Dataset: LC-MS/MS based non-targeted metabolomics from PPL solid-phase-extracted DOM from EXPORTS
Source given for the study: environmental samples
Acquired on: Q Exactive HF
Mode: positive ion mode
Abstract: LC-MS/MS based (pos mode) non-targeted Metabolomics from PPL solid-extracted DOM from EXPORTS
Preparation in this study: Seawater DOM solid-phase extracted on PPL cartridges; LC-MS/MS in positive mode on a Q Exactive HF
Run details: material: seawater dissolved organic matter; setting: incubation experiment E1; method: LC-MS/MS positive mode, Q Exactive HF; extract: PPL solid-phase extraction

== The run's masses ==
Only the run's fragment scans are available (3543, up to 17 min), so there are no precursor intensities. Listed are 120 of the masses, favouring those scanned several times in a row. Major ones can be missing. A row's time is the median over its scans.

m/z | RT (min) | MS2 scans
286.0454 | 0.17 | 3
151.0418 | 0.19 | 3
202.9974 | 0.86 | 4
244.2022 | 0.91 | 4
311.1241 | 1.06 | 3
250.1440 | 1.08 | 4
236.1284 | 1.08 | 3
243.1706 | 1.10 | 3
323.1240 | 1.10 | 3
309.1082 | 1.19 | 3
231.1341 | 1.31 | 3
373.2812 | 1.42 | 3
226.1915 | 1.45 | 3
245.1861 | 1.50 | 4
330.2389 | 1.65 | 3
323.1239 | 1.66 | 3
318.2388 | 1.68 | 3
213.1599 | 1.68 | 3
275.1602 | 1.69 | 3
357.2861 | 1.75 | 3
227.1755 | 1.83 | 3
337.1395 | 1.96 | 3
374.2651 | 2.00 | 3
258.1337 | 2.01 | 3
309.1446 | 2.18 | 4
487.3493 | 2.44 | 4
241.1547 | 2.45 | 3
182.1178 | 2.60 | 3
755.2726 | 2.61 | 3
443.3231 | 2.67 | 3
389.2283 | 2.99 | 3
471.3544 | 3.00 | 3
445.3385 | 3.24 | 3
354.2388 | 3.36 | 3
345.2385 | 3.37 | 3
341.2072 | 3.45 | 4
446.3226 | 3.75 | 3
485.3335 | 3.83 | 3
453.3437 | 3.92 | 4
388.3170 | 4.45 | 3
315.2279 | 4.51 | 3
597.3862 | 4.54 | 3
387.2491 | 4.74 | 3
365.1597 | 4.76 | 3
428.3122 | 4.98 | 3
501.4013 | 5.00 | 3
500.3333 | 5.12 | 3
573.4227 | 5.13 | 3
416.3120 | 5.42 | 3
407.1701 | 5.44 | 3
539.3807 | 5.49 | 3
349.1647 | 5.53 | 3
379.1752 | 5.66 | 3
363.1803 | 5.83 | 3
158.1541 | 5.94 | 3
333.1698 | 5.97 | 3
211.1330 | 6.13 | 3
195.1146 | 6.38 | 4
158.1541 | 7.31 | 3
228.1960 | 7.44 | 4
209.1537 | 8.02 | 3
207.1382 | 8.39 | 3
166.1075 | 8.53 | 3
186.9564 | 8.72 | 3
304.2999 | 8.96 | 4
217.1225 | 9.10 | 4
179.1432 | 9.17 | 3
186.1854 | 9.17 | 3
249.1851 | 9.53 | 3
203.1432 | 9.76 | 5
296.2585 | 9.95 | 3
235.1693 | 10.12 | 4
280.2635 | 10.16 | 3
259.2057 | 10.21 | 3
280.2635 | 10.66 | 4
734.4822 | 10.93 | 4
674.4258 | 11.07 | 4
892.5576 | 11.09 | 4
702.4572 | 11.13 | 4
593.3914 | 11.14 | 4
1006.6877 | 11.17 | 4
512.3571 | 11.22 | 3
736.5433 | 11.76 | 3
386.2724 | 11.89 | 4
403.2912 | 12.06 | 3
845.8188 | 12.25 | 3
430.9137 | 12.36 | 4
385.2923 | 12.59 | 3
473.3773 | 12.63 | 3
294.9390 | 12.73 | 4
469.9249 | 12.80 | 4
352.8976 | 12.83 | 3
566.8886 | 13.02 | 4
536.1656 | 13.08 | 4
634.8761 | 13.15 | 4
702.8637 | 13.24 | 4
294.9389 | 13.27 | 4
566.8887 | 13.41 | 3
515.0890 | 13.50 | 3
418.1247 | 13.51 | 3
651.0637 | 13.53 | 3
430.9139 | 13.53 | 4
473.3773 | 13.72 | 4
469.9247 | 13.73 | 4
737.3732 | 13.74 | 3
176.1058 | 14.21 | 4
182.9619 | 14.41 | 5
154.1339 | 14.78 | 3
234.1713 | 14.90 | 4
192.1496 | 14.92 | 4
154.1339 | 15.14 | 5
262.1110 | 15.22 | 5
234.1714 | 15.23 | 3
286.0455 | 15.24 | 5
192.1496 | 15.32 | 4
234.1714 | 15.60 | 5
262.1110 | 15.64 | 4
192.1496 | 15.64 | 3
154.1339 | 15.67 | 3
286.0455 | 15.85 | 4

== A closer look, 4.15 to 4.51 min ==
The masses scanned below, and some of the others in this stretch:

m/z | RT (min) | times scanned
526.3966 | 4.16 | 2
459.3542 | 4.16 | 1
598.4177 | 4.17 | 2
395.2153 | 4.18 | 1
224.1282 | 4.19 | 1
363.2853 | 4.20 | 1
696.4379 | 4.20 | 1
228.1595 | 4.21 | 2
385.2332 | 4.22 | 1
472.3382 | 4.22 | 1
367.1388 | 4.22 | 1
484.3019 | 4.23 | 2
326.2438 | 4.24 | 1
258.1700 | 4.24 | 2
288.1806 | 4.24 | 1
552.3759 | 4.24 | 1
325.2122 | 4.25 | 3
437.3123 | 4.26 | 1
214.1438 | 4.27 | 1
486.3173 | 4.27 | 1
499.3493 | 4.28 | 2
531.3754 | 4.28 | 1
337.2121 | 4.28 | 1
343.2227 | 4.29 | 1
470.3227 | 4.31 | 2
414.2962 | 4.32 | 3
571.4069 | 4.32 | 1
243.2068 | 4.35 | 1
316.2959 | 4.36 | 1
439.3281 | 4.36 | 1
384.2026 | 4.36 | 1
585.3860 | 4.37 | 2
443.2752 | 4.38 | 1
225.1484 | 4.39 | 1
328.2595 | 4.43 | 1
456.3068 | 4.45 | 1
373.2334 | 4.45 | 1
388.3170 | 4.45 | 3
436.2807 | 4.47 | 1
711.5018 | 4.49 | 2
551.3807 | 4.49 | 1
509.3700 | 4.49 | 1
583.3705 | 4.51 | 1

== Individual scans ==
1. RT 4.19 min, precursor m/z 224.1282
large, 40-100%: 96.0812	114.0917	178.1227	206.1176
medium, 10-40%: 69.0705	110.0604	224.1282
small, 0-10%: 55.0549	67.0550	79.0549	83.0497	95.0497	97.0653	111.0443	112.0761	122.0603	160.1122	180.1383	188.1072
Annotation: Ion formula C12H18NO3+; adduct and structure open. Estimated probability 1.00.
Assigned peaks:
  224.1282 = C12H18NO3+ (precursor)
  206.1176 = C12H16NO2+ loss of H2O
  180.1383 = C11H18NO+ loss of CO2
  178.1227 = C11H16NO+ loss of CH2O2
  160.1122 = C11H14N+ loss of CH2O2 + H2O
  114.0917 = C6H12NO+
  112.0761 = C6H10NO+
  111.0443 = C6H7O2+
  110.0604 = C6H8NO+
  96.0812 = C6H10N+
  95.0497 = C6H7O+
  69.0705 = C5H9+

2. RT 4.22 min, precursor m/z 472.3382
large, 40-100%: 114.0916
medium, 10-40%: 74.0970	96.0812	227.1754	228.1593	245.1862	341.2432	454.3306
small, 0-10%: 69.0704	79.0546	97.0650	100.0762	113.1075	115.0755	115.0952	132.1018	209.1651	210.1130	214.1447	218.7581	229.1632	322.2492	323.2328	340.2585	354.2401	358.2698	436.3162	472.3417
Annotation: Ion C24H46N3O6+, likely [M+H]+ of C24H45N3O6; structure open. Estimated probability 0.97.
Assigned peaks:
  472.3417 = C24H46N3O6+ (precursor)
  245.1862 = C12H25N2O3+
  228.1593 = C12H22NO3+
  227.1754 = C12H23N2O2+
  210.1130 = C11H16NO3+
  209.1651 = C12H21N2O+
  132.1018 = C6H14NO2+
  114.0916 = C6H12NO+
  96.0812 = C6H10N+
  74.0970 = C4H12N+
  69.0704 = C5H9+

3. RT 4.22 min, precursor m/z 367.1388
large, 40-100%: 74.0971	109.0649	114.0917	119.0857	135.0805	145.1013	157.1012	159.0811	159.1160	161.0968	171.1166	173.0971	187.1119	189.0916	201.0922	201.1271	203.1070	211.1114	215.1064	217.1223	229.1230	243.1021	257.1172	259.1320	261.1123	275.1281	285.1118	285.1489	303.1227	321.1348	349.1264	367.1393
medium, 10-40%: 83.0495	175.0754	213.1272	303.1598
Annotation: Ion C18H23O8+, likely [M+H]+ of C18H22O8; structure open. Estimated probability 0.91.
Assigned peaks:
  367.1393 = C18H23O8+ (precursor)
  321.1348 = C17H21O6+ loss of CH2O2
  275.1281 = C16H19O4+ loss of C2H4O4
  261.1123 = C15H17O4+
  257.1172 = C16H17O3+
  243.1021 = C15H15O3+
  229.1230 = C15H17O2+
  217.1223 = C14H17O2+
  213.1272 = C15H17O+
  203.1070 = C13H15O2+
  201.1271 = C14H17O+
  201.0922 = C13H13O2+
  189.0916 = C12H13O2+
  187.1119 = C13H15O+
  175.0754 = C11H11O2+
  173.0971 = C12H13O+
  171.1166 = C13H15+
  161.0968 = C11H13O+
  159.0811 = C11H11O+
  157.1012 = C12H13+
  145.1013 = C11H13+
  135.0805 = C9H11O+
  119.0857 = C9H11+
  109.0649 = C7H9O+
  83.0495 = C5H7O+

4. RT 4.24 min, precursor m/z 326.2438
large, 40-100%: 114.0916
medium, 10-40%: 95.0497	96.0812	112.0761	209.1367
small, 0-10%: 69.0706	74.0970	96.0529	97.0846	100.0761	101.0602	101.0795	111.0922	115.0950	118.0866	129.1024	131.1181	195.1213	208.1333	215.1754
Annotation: Ion C17H32N3O3+, likely [M+H]+ of C17H31N3O3; structure open. Estimated probability 0.78.
Assigned peaks:
  215.1754 = C11H23N2O2+
  208.1333 = C12H18NO2+
  129.1024 = C6H13N2O+
  114.0916 = C6H12NO+
  112.0761 = C6H10NO+
  100.0761 = C5H10NO+
  96.0812 = C6H10N+
  95.0497 = C6H7O+

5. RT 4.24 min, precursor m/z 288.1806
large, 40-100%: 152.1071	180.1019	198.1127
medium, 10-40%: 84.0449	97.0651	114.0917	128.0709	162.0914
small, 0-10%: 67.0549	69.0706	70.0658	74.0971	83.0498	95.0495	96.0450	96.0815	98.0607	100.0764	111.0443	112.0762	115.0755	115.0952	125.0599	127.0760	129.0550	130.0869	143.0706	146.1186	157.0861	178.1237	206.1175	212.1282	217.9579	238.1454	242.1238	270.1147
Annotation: Ion C14H26NO5+, likely [M+H]+ of C14H25NO5; structure open. Estimated probability 0.80.
Assigned peaks:
  238.1454 = C13H20NO3+
  212.1282 = C11H18NO3+ loss of C3H8O2
  198.1127 = C10H16NO3+ loss of C4H10O2
  152.1071 = C9H14NO+
  143.0706 = C7H11O3+
  128.0709 = C6H10NO2+
  115.0755 = C6H11O2+
  114.0917 = C6H12NO+
  111.0443 = C6H7O2+
  100.0764 = C5H10NO+
  98.0607 = C5H8NO+
  97.0651 = C6H9O+
  96.0450 = C5H6NO+
  84.0449 = C4H6NO+
  83.0498 = C5H7O+
  69.0706 = C5H9+
  67.0549 = C5H7+

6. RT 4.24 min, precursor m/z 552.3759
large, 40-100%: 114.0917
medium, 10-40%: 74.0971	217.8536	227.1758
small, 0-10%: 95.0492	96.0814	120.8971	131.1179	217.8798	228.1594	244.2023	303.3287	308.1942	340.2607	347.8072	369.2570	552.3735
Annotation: By mass alone: 114.0917 C6H12NO+, 96.0814 C6H10N+, 95.0492 C6H7O+, 74.0971 C4H12N+. No confident formula. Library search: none.

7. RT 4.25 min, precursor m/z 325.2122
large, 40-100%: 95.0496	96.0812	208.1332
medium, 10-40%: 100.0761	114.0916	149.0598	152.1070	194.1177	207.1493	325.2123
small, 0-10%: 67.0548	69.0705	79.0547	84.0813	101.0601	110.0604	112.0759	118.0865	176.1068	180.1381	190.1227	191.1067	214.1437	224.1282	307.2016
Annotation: Ion formula C17H29N2O4+; adduct and structure open. Estimated probability 1.00.
Assigned peaks:
  325.2123 = C17H29N2O4+ (precursor)
  214.1437 = C11H20NO3+
  208.1332 = C12H18NO2+
  207.1493 = C12H19N2O+
  194.1177 = C11H16NO2+
  191.1067 = C12H15O2+
  190.1227 = C12H16NO+
  152.1070 = C9H14NO+
  149.0598 = C9H9O2+
  118.0865 = C5H12NO2+
  114.0916 = C6H12NO+
  101.0601 = C5H9O2+
  100.0761 = C5H10NO+
  96.0812 = C6H10N+
  95.0496 = C6H7O+
  69.0705 = C5H9+

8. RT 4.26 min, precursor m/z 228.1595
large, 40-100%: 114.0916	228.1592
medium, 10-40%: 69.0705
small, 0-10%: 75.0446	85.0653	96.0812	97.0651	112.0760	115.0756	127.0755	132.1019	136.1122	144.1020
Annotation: Ion formula C12H22NO3+; adduct and structure open. May be an in-source fragment. Estimated probability 1.00.
Assigned peaks:
  228.1592 = C12H22NO3+ (precursor)
  144.1020 = C7H14NO2+ loss of C5H8O
  132.1019 = C6H14NO2+ loss of C6H8O
  127.0755 = C7H11O2+
  114.0916 = C6H12NO+
  112.0760 = C6H10NO+
  96.0812 = C6H10N+
  85.0653 = C5H9O+
  75.0446 = C3H7O2+
  69.0705 = C5H9+

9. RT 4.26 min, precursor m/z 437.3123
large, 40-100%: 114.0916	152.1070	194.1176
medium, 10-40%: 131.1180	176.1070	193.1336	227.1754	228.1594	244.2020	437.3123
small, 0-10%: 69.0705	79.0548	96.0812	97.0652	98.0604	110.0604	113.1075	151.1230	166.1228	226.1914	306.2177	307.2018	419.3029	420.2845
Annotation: Ion C23H41N4O4+, likely [M+H]+ of C23H40N4O4; structure open. Estimated probability 0.75.
Assigned peaks:
  437.3123 = C23H41N4O4+ (precursor)
  307.2018 = C17H27N2O3+
  244.2020 = C12H26N3O2+
  228.1594 = C12H22NO3+
  227.1754 = C12H23N2O2+
  226.1914 = C12H24N3O+
  194.1176 = C11H16NO2+
  193.1336 = C11H17N2O+
  176.1070 = C11H14NO+
  166.1228 = C10H16NO+
  152.1070 = C9H14NO+
  131.1180 = C6H15N2O+
  114.0916 = C6H12NO+
  110.0604 = C6H8NO+
  98.0604 = C5H8NO+
  96.0812 = C6H10N+

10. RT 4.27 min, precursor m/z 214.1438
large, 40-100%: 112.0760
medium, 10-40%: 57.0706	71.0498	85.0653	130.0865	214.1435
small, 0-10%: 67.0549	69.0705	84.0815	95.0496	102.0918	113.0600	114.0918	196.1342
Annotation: Ion formula C11H20NO3+; adduct and structure open. Estimated probability 1.00.
Assigned peaks:
  214.1435 = C11H20NO3+ (precursor)
  196.1342 = C11H18NO2+ loss of H2O
  130.0865 = C6H12NO2+ loss of C5H8O
  114.0918 = C6H12NO+
  113.0600 = C6H9O2+
  112.0760 = C6H10NO+
  102.0918 = C5H12NO+
  95.0496 = C6H7O+
  85.0653 = C5H9O+
  71.0498 = C4H7O+
  69.0705 = C5H9+
  57.0706 = C4H9+

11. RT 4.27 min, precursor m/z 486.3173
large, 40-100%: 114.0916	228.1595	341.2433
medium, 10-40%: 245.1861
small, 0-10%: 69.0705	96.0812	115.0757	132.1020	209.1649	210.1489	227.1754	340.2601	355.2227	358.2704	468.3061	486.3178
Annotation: Ion formula C24H44N3O7+; adduct and structure open. Estimated probability 0.99. Class: Carboxylic acids and derivatives. May be an in-source fragment.
Assigned peaks:
  486.3178 = C24H44N3O7+ (precursor)
  358.2704 = C18H36N3O4+
  245.1861 = C12H25N2O3+
  228.1595 = C12H22NO3+
  227.1754 = C12H23N2O2+
  209.1649 = C12H21N2O+
  132.1020 = C6H14NO2+
  114.0916 = C6H12NO+
  96.0812 = C6H10N+

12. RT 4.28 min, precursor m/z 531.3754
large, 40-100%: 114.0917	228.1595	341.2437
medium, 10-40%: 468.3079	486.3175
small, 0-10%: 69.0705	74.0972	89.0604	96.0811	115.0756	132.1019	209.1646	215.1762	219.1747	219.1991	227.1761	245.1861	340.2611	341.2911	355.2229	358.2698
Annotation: Tentative composition C26H51N4O7+. Another ion of the same compound would help confirm this. Estimated probability 0.86.
Assigned peaks:
  468.3079 = C24H42N3O6+
  340.2611 = C18H34N3O3+
  245.1861 = C12H25N2O3+
  228.1595 = C12H22NO3+
  227.1761 = C12H23N2O2+
  219.1747 = C15H23O+
  132.1019 = C6H14NO2+
  114.0917 = C6H12NO+
  96.0811 = C6H10N+
  74.0972 = C4H12N+

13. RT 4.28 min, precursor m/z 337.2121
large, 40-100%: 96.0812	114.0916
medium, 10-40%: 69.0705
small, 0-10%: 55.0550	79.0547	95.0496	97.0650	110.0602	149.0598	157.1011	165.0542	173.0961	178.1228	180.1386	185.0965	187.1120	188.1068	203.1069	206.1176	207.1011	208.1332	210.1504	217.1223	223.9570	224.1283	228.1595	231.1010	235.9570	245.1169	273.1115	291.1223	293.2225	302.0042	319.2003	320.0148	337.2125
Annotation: Ion formula C18H29N2O4+; adduct and structure open. May be an in-source fragment. Estimated probability 0.95.
Assigned peaks:
  337.2125 = C18H29N2O4+ (precursor)
  228.1595 = C12H22NO3+
  208.1332 = C12H18NO2+
  206.1176 = C12H16NO2+
  178.1228 = C11H16NO+
  114.0916 = C6H12NO+
  96.0812 = C6H10N+
  95.0496 = C6H7O+
  79.0547 = C6H7+
  69.0705 = C5H9+

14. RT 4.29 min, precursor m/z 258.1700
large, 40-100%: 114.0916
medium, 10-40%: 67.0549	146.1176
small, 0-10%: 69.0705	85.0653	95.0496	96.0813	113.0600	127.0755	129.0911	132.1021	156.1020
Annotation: Ion C13H24NO4+, likely [M+H]+ of C13H23NO4; structure open. Estimated probability 0.86. Class: Fatty Acyls.
Assigned peaks:
  146.1176 = C7H16NO2+
  127.0755 = C7H11O2+
  114.0916 = C6H12NO+
  95.0496 = C6H7O+
  85.0653 = C5H9O+
  67.0549 = C5H7+

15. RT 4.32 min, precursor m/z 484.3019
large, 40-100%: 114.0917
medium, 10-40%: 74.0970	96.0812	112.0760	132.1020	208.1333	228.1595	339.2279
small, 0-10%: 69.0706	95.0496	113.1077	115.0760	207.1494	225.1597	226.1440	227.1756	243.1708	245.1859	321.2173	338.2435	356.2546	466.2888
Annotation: Tentative composition C24H42N3O7+. Estimated probability 0.55.
Assigned peaks:
  245.1859 = C12H25N2O3+
  243.1708 = C12H23N2O3+
  228.1595 = C12H22NO3+
  227.1756 = C12H23N2O2+
  226.1440 = C12H20NO3+
  225.1597 = C12H21N2O2+
  208.1333 = C12H18NO2+
  207.1494 = C12H19N2O+
  132.1020 = C6H14NO2+
  114.0917 = C6H12NO+
  112.0760 = C6H10NO+
  96.0812 = C6H10N+
  95.0496 = C6H7O+
  74.0970 = C4H12N+
  69.0706 = C5H9+

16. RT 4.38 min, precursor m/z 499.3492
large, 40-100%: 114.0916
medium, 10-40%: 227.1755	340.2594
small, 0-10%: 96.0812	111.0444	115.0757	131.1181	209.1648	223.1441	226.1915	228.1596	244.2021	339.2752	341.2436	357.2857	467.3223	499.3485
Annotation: Ion C25H47N4O6+, likely [M+H]+ of C25H46N4O6; structure open. Estimated probability 0.99. Class: Fatty Acyls.
Possible structures for C25H46N4O6 [M+H]+ (probability):
  COC(=O)CCCCC(=O)NCCCCCC(=O)NCCCCCC(=O)NCCCCCC(N)=O (in silico), p=0.14
  other, p=0.86
Assigned peaks:
  499.3485 = C25H47N4O6+ (precursor)
  244.2021 = C12H26N3O2+
  228.1596 = C12H22NO3+
  227.1755 = C12H23N2O2+
  209.1648 = C12H21N2O+
  131.1181 = C6H15N2O+
  114.0916 = C6H12NO+
  96.0812 = C6H10N+

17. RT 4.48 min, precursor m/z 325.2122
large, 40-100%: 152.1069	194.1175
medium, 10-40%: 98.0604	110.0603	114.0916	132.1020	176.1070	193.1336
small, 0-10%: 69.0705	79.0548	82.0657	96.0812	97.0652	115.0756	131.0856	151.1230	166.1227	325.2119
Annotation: Ion C17H29N2O4+, likely [M+H]+ of C17H28N2O4; structure open. Estimated probability 0.84.
Possible structures for C17H28N2O4 [M+H]+ (probability):
  C#CCCC(=O)NCCCCCC(=O)NCCCCCC(=O)O (in silico), p=0.10
  other, p=0.90
Assigned peaks:
  325.2119 = C17H29N2O4+ (precursor)
  194.1175 = C11H16NO2+
  193.1336 = C11H17N2O+
  176.1070 = C11H14NO+
  166.1227 = C10H16NO+
  152.1069 = C9H14NO+
  132.1020 = C6H14NO2+
  114.0916 = C6H12NO+
  110.0603 = C6H8NO+
  98.0604 = C5H8NO+

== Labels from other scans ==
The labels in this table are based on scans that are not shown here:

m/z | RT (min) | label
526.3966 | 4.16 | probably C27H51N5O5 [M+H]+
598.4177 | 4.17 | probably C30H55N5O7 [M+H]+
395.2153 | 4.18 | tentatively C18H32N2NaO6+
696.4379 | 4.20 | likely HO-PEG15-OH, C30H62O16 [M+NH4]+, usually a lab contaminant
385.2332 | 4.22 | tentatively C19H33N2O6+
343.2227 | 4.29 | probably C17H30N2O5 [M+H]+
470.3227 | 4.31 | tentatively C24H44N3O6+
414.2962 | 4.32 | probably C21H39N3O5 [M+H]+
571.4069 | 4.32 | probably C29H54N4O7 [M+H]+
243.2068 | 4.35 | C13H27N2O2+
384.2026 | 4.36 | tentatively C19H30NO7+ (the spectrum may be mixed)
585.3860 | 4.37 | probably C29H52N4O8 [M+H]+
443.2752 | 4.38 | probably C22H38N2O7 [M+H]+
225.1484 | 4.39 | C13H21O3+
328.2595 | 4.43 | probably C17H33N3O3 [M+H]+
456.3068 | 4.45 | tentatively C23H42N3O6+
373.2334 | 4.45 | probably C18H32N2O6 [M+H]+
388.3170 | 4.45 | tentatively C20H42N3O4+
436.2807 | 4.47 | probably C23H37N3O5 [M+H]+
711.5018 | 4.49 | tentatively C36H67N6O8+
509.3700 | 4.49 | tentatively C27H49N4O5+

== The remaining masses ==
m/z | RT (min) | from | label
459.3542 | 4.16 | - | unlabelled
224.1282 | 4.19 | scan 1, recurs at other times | C12H18NO3+ (perhaps background, or a peak's tail)
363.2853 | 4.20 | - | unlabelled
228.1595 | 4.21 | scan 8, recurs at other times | C12H22NO3+ (perhaps background, or a peak's tail)
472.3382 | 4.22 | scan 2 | probably C24H45N3O6 [M+H]+
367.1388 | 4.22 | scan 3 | probably C18H22O8 [M+H]+
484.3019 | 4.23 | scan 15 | tentatively C24H42N3O7+
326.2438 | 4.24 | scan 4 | probably C17H31N3O3 [M+H]+
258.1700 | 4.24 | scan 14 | probably C13H23NO4 [M+H]+
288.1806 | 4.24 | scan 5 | probably C14H25NO5 [M+H]+
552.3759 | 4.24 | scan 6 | unlabelled
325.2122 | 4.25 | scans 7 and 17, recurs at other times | probably C17H28N2O4 [M+H]+ (perhaps background, or a peak's tail)
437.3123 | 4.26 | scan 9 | probably C23H40N4O4 [M+H]+
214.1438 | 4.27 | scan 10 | C11H20NO3+
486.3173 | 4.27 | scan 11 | C24H44N3O7+
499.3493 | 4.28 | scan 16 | probably C25H46N4O6 [M+H]+
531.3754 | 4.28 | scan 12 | tentatively C26H51N4O7+
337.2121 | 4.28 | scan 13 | C18H29N2O4+
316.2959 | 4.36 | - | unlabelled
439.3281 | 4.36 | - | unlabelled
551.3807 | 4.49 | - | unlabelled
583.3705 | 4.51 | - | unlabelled